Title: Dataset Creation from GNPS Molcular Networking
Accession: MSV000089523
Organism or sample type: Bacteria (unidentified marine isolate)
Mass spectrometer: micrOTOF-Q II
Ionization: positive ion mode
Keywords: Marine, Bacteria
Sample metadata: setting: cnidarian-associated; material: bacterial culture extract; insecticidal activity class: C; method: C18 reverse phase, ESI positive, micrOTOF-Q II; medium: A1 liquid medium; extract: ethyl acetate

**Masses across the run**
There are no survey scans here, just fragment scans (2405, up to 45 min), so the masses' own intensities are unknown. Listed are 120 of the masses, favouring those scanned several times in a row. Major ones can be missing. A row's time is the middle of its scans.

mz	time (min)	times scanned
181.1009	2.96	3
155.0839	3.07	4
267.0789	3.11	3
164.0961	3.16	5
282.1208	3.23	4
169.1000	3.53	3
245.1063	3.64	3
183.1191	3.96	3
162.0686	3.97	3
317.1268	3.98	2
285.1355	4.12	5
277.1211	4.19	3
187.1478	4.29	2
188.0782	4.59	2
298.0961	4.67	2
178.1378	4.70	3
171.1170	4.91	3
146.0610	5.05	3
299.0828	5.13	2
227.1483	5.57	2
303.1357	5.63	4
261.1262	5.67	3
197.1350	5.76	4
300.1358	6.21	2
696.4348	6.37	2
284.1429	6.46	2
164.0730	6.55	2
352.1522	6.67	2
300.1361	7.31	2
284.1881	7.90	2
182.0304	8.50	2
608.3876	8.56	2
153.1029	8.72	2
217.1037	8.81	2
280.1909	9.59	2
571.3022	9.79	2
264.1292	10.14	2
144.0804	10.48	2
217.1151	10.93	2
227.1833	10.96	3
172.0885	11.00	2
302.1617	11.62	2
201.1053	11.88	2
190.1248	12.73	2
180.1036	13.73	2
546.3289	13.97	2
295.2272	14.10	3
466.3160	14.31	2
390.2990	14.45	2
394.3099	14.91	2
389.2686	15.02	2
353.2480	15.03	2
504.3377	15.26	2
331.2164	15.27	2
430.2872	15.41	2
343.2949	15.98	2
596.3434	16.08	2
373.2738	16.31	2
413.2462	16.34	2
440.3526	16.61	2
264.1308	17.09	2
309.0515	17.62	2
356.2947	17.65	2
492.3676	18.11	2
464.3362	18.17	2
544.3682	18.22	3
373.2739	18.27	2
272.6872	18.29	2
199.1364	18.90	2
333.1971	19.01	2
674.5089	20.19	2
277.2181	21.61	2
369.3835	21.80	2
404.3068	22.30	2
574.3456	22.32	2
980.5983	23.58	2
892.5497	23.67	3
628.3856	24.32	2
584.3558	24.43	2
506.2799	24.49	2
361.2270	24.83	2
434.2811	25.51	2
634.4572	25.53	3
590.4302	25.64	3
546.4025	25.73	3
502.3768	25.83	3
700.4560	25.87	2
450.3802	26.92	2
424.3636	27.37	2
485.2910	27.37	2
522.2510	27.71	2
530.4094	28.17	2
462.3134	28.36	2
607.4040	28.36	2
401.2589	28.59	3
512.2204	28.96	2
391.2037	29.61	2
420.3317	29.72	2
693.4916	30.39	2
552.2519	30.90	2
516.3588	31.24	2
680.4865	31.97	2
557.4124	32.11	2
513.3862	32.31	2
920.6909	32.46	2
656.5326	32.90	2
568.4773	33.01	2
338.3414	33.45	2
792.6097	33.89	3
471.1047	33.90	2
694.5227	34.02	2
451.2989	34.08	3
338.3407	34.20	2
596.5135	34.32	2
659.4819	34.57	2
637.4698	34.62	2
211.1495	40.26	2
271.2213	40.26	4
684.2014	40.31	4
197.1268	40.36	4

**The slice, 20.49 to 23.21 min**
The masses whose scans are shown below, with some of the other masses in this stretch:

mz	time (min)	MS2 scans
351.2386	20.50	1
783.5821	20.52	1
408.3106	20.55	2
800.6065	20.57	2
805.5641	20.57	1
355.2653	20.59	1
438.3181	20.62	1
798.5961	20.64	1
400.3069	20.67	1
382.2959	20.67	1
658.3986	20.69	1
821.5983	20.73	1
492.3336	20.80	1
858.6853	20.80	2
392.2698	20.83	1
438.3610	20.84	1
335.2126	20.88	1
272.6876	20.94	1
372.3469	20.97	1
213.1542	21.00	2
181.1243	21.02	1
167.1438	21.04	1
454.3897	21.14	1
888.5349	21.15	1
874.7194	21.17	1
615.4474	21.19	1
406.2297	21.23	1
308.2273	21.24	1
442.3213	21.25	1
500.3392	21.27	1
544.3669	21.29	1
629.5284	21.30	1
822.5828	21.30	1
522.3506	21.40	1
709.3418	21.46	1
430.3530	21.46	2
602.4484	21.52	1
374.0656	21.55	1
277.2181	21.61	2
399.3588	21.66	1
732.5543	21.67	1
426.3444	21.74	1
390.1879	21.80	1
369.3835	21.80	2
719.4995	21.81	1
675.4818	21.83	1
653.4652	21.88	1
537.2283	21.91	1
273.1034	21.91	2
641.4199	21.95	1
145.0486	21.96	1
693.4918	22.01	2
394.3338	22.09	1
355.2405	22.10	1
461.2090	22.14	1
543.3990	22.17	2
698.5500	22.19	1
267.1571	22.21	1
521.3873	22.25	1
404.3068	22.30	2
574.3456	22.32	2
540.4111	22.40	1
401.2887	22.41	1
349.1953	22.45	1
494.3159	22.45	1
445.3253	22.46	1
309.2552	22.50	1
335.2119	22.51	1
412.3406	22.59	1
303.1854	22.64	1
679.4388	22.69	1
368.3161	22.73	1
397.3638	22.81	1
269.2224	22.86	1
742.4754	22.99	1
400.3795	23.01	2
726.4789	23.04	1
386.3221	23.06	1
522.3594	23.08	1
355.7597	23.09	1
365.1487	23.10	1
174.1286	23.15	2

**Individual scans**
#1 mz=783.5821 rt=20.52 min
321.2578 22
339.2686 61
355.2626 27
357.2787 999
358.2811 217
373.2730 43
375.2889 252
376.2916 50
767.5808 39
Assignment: Tentatively CC(CCC(=O)O)C1CCC2C3C(O)CC4CC(OC(=O)CCC(C)C5CCC6C7C(O)CC8CC(O)CCC8(C)C7CC(O)C56C)CCC4(C)C3CCC12C or a related isomer (C48H78O8, [M+H]+). Estimated probability 0.51.
Fragment ions:
  375.2889 C24H39O3+
  373.2730 C24H37O3+
  357.2787 C24H37O2+
  339.2686 C24H35O+
Candidates for C48H78O8 [M+H]+, with the chance of each:
  CC(CCC(=O)O)C1CCC2C3C(O)CC4CC(OC(=O)CCC(C)C5CCC6C7C(O)CC8CC(O)CCC8(C)C7CC(O)C56C)CCC4(C)C3CCC12C 0.38
  CC(CCC(=O)OC1CCC2(C)C(C1)CC(O)C1C2CC(O)C2(C)C(C(C)CCC(=O)O)CCC12)C1CCC2C3CCC4CC(O)CCC4(C)C3CC(O)C12C 0.10
  CC(CCC(=O)OC1CCC2(C)C(C1)CC(O)C1C2CC(O)C2(C)C(C(C)CCC(=O)O)CCC12)C1CCC2C3C(O)CC4CC(O)CCC4(C)C3CCC12C 0.07
  none of these 0.45

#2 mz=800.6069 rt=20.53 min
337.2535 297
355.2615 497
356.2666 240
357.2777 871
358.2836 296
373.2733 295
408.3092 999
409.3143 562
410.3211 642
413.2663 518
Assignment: Elutes with scan 1, and together they fit one molecule, C48H78O8, as [M+H]+ there and [M+NH4]+ here. That would make the ion C48H82NO8+.
Fragment ions:
  413.2663 C26H37O4+
  410.3211 C24H44NO4+
  409.3143 C21H45O7+
  408.3092 C24H42NO4+
  373.2733 C24H37O3+
  357.2777 C24H37O2+
  355.2615 C24H35O2+

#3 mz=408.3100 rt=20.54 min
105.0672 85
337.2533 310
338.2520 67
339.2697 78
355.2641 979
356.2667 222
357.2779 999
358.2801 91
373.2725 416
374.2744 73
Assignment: Composition C24H42NO4+; not identified further. Estimated probability 1.00.
Fragment ions:
  373.2725 C24H37O3+
  355.2641 C24H35O2+
  337.2533 C24H33O+

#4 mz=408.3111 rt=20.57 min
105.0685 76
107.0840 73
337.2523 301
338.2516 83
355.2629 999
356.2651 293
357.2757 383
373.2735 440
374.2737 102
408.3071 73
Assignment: Likely formula C24H38O4 ([M+NH4]+, ion C24H42NO4+). Estimated probability 0.99.
Fragment ions:
  408.3071 precursor
  373.2735 C24H37O3+
  355.2629 C24H35O2+
  337.2523 C24H33O+
  107.0840 C8H11+
  105.0685 C8H9+

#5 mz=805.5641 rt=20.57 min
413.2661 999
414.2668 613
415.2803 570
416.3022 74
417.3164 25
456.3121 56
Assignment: Elutes with scan 1, and together they fit one molecule, C48H78O8, as [M+H]+ there and [M+Na]+ here. That would make the ion C48H78NaO8+.

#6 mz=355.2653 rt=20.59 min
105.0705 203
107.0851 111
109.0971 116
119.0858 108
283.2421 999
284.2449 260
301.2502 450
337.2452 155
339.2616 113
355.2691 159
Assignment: Ion formula probably C24H35O2+. This scan alone may not settle the call. Estimated probability 0.66.
Fragment ions:
  301.2502 C21H33O+
  283.2421 C21H31+
  119.0858 C9H11+
  107.0851 C8H11+
  105.0705 C8H9+

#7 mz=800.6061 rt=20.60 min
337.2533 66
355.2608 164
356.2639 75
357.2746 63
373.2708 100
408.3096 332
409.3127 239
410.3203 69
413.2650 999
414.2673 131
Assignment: Elutes with scan 1, and the two masses fit one molecule, C48H78O8, as [M+H]+ there and [M+NH4]+ here. The ion is then C48H82NO8+.
Fragment ions:
  413.2650 C26H37O4+
  410.3203 C24H44NO4+
  408.3096 C24H42NO4+
  373.2708 C24H37O3+
  357.2746 C24H37O2+
  355.2608 C24H35O2+

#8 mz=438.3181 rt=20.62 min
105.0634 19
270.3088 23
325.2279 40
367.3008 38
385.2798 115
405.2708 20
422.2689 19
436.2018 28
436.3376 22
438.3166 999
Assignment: Ion formula probably C25H44NO5+. This scan alone may not settle the call.

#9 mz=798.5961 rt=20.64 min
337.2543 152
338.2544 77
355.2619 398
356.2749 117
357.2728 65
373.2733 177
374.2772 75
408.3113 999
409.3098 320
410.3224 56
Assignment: Tentatively 7alpha-hydroxy-3-oxo-5beta-cholan-24-oate, CC(CCC(=O)O)C1CCC2C3C(O)CC4CC(=O)CCC4(C)C3CCC12C or a related isomer (C24H38O4, [2M+NH4]+). Another ion of the same compound would help confirm this. Estimated probability 0.64.
Fragment ions:
  410.3224 C24H44NO4+
  408.3113 C24H42NO4+
  373.2733 C24H37O3+
  356.2749 C20H38NO4+
  355.2619 C24H35O2+
  338.2544 C16H36NO6+

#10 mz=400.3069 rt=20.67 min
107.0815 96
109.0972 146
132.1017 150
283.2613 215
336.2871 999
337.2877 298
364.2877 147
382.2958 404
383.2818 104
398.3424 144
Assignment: Ion formula probably C22H42NO5+. Estimated probability 0.88.
Fragment ions:
  383.2818 C22H39O5+
  382.2958 C22H40NO4+
  336.2871 C21H38NO2+
  283.2613 C18H35O2+
  132.1017 C6H14NO2+

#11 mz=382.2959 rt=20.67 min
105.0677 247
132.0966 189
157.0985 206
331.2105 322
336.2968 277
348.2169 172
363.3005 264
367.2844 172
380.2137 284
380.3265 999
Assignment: Ion formula probably C22H40NO4+. Much of the strong signal is not assigned to this ion.

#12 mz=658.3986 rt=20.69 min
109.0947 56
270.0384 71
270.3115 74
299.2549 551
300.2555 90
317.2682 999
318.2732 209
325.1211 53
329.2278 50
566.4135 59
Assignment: Ion formula probably C30H60NO14+. Estimated probability 0.57.
Fragment ions:
  325.1211 C23H17O2+
  317.2682 C18H37O4+
  299.2549 C18H35O3+
  270.3115 C18H40N+
  270.0384 C14H8NO5+

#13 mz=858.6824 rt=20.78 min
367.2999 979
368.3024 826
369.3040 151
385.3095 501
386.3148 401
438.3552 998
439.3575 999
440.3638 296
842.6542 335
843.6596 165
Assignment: Likely formula C26H44O4 ([2M+NH4]+, ion C52H92NO8+). Estimated probability 0.79. Class: Steroids and steroid derivatives. Another ion of the same compound would help confirm this.
Fragment ions:
  842.6542 C51H88NO8+
  439.3575 C30H47O2+
  438.3552 C26H48NO4+
  385.3095 C26H41O2+
  367.2999 C26H39O+

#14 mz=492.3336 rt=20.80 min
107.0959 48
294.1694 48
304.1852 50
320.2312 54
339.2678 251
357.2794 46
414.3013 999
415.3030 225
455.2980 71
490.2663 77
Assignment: Ion formula probably C28H46NO6+. Estimated probability 0.84.
Fragment ions:
  414.3013 C26H40NO3+
  357.2794 C24H37O2+
  339.2678 C24H35O+
  294.1694 C16H24NO4+

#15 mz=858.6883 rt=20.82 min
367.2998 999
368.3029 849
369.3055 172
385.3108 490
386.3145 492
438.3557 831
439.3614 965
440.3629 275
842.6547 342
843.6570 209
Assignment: Likely formula C26H44O4 ([2M+NH4]+, ion C52H92NO8+). Another ion of the same compound would help confirm this. Estimated probability 0.74.
Fragment ions:
  842.6547 C51H88NO8+
  438.3557 C26H48NO4+
  385.3108 C26H41O2+
  367.2998 C26H39O+

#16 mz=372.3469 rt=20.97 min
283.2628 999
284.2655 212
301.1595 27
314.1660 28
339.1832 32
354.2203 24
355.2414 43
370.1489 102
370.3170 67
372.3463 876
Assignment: Likely 2-hexadecanoyloxyethyl-(2-hydroxyethyl)-dimethylazanium, CCCCCCCCCCCCCCCC(=O)OCC[N+](C)(C)CCO or a close isomer (C22H46NO3, [M]+). This scan alone may not settle the call. Estimated probability 0.72.
Fragment ions:
  372.3463 precursor
  283.2628 C18H35O2+

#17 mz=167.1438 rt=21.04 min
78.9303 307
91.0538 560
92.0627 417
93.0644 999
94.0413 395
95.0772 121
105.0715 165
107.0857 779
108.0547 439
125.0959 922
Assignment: Likely formula C11H18O ([M+H]+, ion C11H19O+). Estimated probability 0.74.
Fragment ions:
  125.0959 C8H13O+
  107.0857 C8H11+
  91.0538 C7H7+
Candidates for C11H18O [M+H]+, with the chance of each:
  Nopol, CC1(C)C2CC=C(CCO)C1C2 0.35
  4-methyl-6-[(E)-pent-2-en-2-yl]-3,6-dihydro-2H-pyran, CCC=C(C)C1C=C(C)CCO1 0.05
  none of these 0.60

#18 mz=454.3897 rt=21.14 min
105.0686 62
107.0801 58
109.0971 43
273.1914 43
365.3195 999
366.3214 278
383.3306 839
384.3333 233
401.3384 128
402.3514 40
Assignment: Ion formula probably C27H52NO4+. Estimated probability 0.68.
Fragment ions:
  402.3514 C23H48NO4+
  401.3384 C27H45O2+
  383.3306 C27H43O+
  365.3195 C27H41+
  105.0686 C8H9+
Candidates for C27H48O4 [M+NH4]+, with the chance of each:
  Cholestane-3,7,12,25-tetrol, CC(CCCC(C)(C)O)C1CCC2C3C(O)CC4CC(O)CCC4(C)C3CC(O)C12C 0.08
  5beta-Cholestane-3alpha,7alpha,12alpha,23-tetrol, CC(C)CC(O)CC(C)C1CCC2C3C(O)CC4CC(O)CCC4(C)C3CC(O)C12C 0.05
  5beta-cholestane-3alpha,7alpha,12alpha,24-tetrol, CC(C)C(O)CCC(C)C1CCC2C3C(O)CC4CC(O)CCC4(C)C3CC(O)C12C 0.04
  5beta-cholestane-3alpha,7alpha,12alpha,26-tetrol, CC(CO)CCCC(C)C1CCC2C3C(O)CC4CC(O)CCC4(C)C3CC(O)C12C 0.03
  none of these 0.80

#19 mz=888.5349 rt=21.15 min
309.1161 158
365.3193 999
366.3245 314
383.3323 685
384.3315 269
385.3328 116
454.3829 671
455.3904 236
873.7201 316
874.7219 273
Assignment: Ion formula probably C45H78NO16+. Estimated probability 0.53.
Fragment ions:
  455.3904 C31H51O2+
  454.3829 C27H52NO4+
  383.3323 C27H43O+
  365.3193 C27H41+
  309.1161 C12H21O9+

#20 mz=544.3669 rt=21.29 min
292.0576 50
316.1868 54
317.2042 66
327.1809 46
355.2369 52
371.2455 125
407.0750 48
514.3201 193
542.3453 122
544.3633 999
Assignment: Ion formula probably C32H50NO6+. This scan alone may not settle the call.

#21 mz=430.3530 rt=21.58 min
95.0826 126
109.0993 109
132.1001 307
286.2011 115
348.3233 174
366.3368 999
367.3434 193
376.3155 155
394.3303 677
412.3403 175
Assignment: Ion formula probably C24H48NO5+. Estimated probability 0.67.
Fragment ions:
  412.3403 C24H46NO4+
  394.3303 C24H44NO3+
  366.3368 C23H44NO2+
  348.3233 C23H42NO+
  286.2011 C15H28NO4+
  132.1001 C6H14NO2+
  109.0993 C8H13+

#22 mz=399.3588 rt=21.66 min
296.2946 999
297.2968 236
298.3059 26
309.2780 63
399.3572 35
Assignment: Likely pendecamaine, CCCCCCCCCCCCCCCC(=O)NCCC[N+](C)(C)CC(=O)[O-] or a close isomer (C23H46N2O3, [M+H]+). Estimated probability 0.80. Class: Carboxylic acids and derivatives.
Fragment ions:
  399.3572 precursor
  309.2780 C20H37O2+
  296.2946 C19H38NO+

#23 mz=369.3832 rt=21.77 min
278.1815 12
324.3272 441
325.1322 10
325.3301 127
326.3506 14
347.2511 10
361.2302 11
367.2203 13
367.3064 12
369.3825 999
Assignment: Ion formula probably C23H49N2O+. Estimated probability 0.86.
Fragment ions:
  369.3825 precursor
  324.3272 C21H42NO+
Candidates for C23H48N2O [M+H]+, with the chance of each:
  Stearamidopropyl dimethylamine, CCCCCCCCCCCCCCCCCC(=O)NCCCN(C)C 0.33
  N-[3-(dimethylamino)propyl]-16-methylheptadecanamide, CC(C)CCCCCCCCCCCCCCC(=O)NCCCN(C)C 0.15
  N-[1-(dimethylamino)propan-2-yl]octadecanamide, CCCCCCCCCCCCCCCCCC(=O)NC(C)CN(C)C 0.03
  none of these 0.49

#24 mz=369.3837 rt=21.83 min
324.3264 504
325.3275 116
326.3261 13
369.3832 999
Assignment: Likely Stearamidopropyl dimethylamine, CCCCCCCCCCCCCCCCCC(=O)NCCCN(C)C or a close isomer (C23H48N2O, [M+H]+). Estimated probability 0.80.
Fragment ions:
  369.3832 precursor
  324.3264 C21H42NO+

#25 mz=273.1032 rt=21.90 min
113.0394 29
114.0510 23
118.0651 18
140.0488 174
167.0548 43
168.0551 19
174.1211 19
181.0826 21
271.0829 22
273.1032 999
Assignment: Likely formula C18H12N2O ([M+H]+, ion C18H13N2O+). This scan alone may not settle the call. Estimated probability 0.85.
Fragment ions:
  273.1032 precursor
  140.0488 C10H6N+
  118.0651 C8H8N+
  113.0394 C9H5+
Candidates for C18H12N2O [M+H]+, with the chance of each:
  phenyl(9H-pyrido[3,4-b]indol-1-yl)methanone, O=C(c1ccccc1)c1nccc2c1[nH]c1ccccc12 0.10
  none of these 0.90

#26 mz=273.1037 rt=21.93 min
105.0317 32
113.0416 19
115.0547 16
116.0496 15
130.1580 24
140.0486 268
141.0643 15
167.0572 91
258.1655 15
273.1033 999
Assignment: Likely formula C18H12N2O ([M+H]+, ion C18H13N2O+). This scan alone may not settle the call. Estimated probability 0.83.
Fragment ions:
  273.1033 precursor
  140.0486 C10H6N+
  116.0496 C8H6N+
  115.0547 C9H7+
  105.0317 C7H5O+
Candidates for C18H12N2O [M+H]+, with the chance of each:
  phenyl(9H-pyrido[3,4-b]indol-1-yl)methanone, O=C(c1ccccc1)c1nccc2c1[nH]c1ccccc12 0.10
  none of these 0.90

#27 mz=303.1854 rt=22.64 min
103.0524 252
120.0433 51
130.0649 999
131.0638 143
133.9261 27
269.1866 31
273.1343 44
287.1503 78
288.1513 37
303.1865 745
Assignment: Composition C21H23N2+; not identified further. Estimated probability 0.97.
Fragment ions:
  303.1865 precursor
  287.1503 C20H19N2+
  273.1343 C19H17N2+
  130.0649 C9H8N+
  103.0524 C8H7+

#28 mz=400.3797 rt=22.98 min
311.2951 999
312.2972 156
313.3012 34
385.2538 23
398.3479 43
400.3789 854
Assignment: Tentatively 2-hydroxyethyl-dimethyl-(2-octadecanoyloxyethyl)azanium, CCCCCCCCCCCCCCCCCC(=O)OCC[N+](C)(C)CCO or a related isomer (C24H50NO3, [M]+). Estimated probability 0.58.
Fragment ions:
  400.3789 precursor
  311.2951 C20H39O2+

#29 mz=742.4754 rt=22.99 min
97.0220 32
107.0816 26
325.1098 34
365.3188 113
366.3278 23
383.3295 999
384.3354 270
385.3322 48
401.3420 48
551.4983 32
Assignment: Likely formula C39H64O12 ([M+NH4]+, ion C39H68NO12+). Estimated probability 0.83.
Fragment ions:
  401.3420 C27H45O2+
  383.3295 C27H43O+
  365.3188 C27H41+
Candidates for C39H64O12 [M+NH4]+, with the chance of each:
  1-Hydroxyvitamin D3 cellobioside, C=C1C(=CC=C2CCCC3(C)C2CCC3C(C)CCCC(C)C)CC(OC2OC(CO)C(OC3OC(CO)C(O)C(O)C3O)C(O)C2O)CC1O 0.24
  none of these 0.76

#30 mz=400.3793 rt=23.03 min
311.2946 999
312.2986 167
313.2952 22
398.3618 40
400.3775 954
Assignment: Tentatively 2-hydroxyethyl-dimethyl-(2-octadecanoyloxyethyl)azanium, CCCCCCCCCCCCCCCCCC(=O)OCC[N+](C)(C)CCO or a related isomer (C24H50NO3, [M]+). Estimated probability 0.59.
Fragment ions:
  400.3775 precursor
  311.2946 C20H39O2+

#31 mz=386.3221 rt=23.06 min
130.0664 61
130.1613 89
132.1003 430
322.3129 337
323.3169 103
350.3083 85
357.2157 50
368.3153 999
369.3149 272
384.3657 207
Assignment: Composition C22H44NO4+; not identified further. Estimated probability 1.00.
Fragment ions:
  368.3153 C22H42NO3+
  132.1003 C6H14NO2+
  130.0664 C9H8N+

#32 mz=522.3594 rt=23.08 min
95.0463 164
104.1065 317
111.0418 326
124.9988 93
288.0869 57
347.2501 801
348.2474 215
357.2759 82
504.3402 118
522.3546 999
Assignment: Ion formula probably C26H53NO7P+.

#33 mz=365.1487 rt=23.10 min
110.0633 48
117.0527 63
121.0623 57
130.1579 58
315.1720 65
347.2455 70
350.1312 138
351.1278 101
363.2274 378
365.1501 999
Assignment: Ion formula probably C21H21N2O4+. This scan alone may not settle the call.

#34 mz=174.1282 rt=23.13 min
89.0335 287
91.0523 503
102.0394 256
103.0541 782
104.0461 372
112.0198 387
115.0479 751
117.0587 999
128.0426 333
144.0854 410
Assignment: Likely formula C12H15N ([M+H]+, ion C12H16N+). Much of the strong signal is not assigned to this ion.

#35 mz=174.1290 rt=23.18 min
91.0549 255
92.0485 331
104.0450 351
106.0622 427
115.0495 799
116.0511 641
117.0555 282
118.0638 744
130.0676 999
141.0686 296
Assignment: Ion formula probably C12H16N+. This scan alone may not settle the call. Much of the strong signal is not assigned to this ion.

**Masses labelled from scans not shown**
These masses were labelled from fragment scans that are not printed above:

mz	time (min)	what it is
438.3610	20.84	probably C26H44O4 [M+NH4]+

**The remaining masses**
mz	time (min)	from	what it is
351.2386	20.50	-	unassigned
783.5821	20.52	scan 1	tentatively CC(CCC(=O)O)C1CCC2C3C(O)CC4CC(OC(=O)CCC(C)C5CCC6C7C(O)CC8CC(O)CCC8(C)C7CC(O)C56C)CCC4(C)C3CCC12C or an isomer, C48H78O8 [M+H]+
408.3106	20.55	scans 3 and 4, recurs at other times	probably C24H38O4 [M+NH4]+ (perhaps background, or a peak's tail)
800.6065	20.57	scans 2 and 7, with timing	probably [M+NH4]+ of the molecule that gives 783.5821 (C48H78O8)
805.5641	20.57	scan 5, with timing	probably [M+Na]+ of the molecule that gives 783.5821 (C48H78O8)
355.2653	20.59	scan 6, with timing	probably [M+H-2H2O]+ of the molecule that gives 798.5961 (tentatively 7alpha-hydroxy-3-oxo-5beta-cholan-24-oate or an isomer)
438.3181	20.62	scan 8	tentatively C25H44NO5+
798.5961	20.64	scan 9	tentatively 7alpha-hydroxy-3-oxo-5beta-cholan-24-oate or an isomer, C24H38O4 [2M+NH4]+
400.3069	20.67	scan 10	tentatively C22H42NO5+
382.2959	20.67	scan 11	tentatively C22H40NO4+ (the spectrum may be mixed)
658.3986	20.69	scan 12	tentatively C30H60NO14+
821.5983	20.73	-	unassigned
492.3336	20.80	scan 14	tentatively C28H46NO6+
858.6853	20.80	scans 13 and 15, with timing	probably [2M+NH4]+ of the molecule that gives 438.3610 (C26H44O4)
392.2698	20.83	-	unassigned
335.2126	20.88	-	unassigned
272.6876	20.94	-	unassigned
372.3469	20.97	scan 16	likely 2-hexadecanoyloxyethyl-(2-hydroxyethyl)-dimethylazanium or an isomer, C22H46NO3 [M]+
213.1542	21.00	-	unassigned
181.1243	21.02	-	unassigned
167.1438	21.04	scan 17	probably C11H18O [M+H]+
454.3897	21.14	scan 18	tentatively C27H52NO4+
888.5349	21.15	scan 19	tentatively C45H78NO16+
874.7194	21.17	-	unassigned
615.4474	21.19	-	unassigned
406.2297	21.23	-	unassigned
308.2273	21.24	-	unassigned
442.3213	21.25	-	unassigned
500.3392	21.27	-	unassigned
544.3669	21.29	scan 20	tentatively C32H50NO6+
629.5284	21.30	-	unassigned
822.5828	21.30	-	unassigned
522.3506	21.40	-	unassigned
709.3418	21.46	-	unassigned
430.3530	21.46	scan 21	tentatively C24H48NO5+
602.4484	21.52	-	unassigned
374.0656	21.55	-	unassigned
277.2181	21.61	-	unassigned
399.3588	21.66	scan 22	likely pendecamaine or an isomer, C23H46N2O3 [M+H]+, usually a lab contaminant
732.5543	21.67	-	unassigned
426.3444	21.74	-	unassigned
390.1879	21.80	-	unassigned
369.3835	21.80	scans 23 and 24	likely Stearamidopropyl dimethylamine or an isomer, C23H48N2O [M+H]+, usually a lab contaminant
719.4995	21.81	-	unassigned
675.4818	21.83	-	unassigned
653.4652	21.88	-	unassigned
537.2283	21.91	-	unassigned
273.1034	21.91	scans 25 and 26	probably C18H12N2O [M+H]+
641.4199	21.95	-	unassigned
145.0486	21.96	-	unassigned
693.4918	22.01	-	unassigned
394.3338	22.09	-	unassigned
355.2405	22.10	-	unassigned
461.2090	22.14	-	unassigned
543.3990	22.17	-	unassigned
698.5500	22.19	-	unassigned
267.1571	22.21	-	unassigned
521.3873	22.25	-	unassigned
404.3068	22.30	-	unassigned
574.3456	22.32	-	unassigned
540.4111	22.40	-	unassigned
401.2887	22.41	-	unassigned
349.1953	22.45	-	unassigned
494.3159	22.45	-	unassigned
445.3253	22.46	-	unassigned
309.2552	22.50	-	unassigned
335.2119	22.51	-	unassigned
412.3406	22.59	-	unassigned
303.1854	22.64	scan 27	C21H23N2+
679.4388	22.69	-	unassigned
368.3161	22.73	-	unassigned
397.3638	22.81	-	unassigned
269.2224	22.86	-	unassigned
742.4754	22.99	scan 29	probably C39H64O12 [M+NH4]+
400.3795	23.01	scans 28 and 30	tentatively 2-hydroxyethyl-dimethyl-(2-octadecanoyloxyethyl)azanium or an isomer, C24H50NO3 [M]+, usually a lab contaminant
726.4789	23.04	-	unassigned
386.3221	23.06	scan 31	C22H44NO4+
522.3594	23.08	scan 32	tentatively C26H53NO7P+
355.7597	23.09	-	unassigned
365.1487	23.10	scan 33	tentatively C21H21N2O4+
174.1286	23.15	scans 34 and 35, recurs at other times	probably C12H15N [M+H]+ (the spectrum may be mixed) (perhaps background, or a peak's tail)

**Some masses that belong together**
- At 20.52 min, 3 masses probably come from one molecule, tentatively CC(CCC(=O)O)C1CCC2C3C(O)CC4CC(OC(=O)CCC(C)C5CCC6C7C(O)CC8CC(O)CCC8(C)C7CC(O)C56C)CCC4(C)C3CCC12C or an isomer (C48H78O8): 783.5821 [M+H]+, 805.5641 [M+Na]+ and 800.6065 [M+NH4]+.
- At 20.64 min, 2 masses probably come from one molecule, tentatively 7alpha-hydroxy-3-oxo-5beta-cholan-24-oate or an isomer (C24H38O4): 798.5961 [2M+NH4]+ and 355.2653 [M+H-2H2O]+.
- At 20.84 min, 2 masses probably come from one molecule, C26H44O4: 438.3610 [M+NH4]+ and 858.6853 [2M+NH4]+.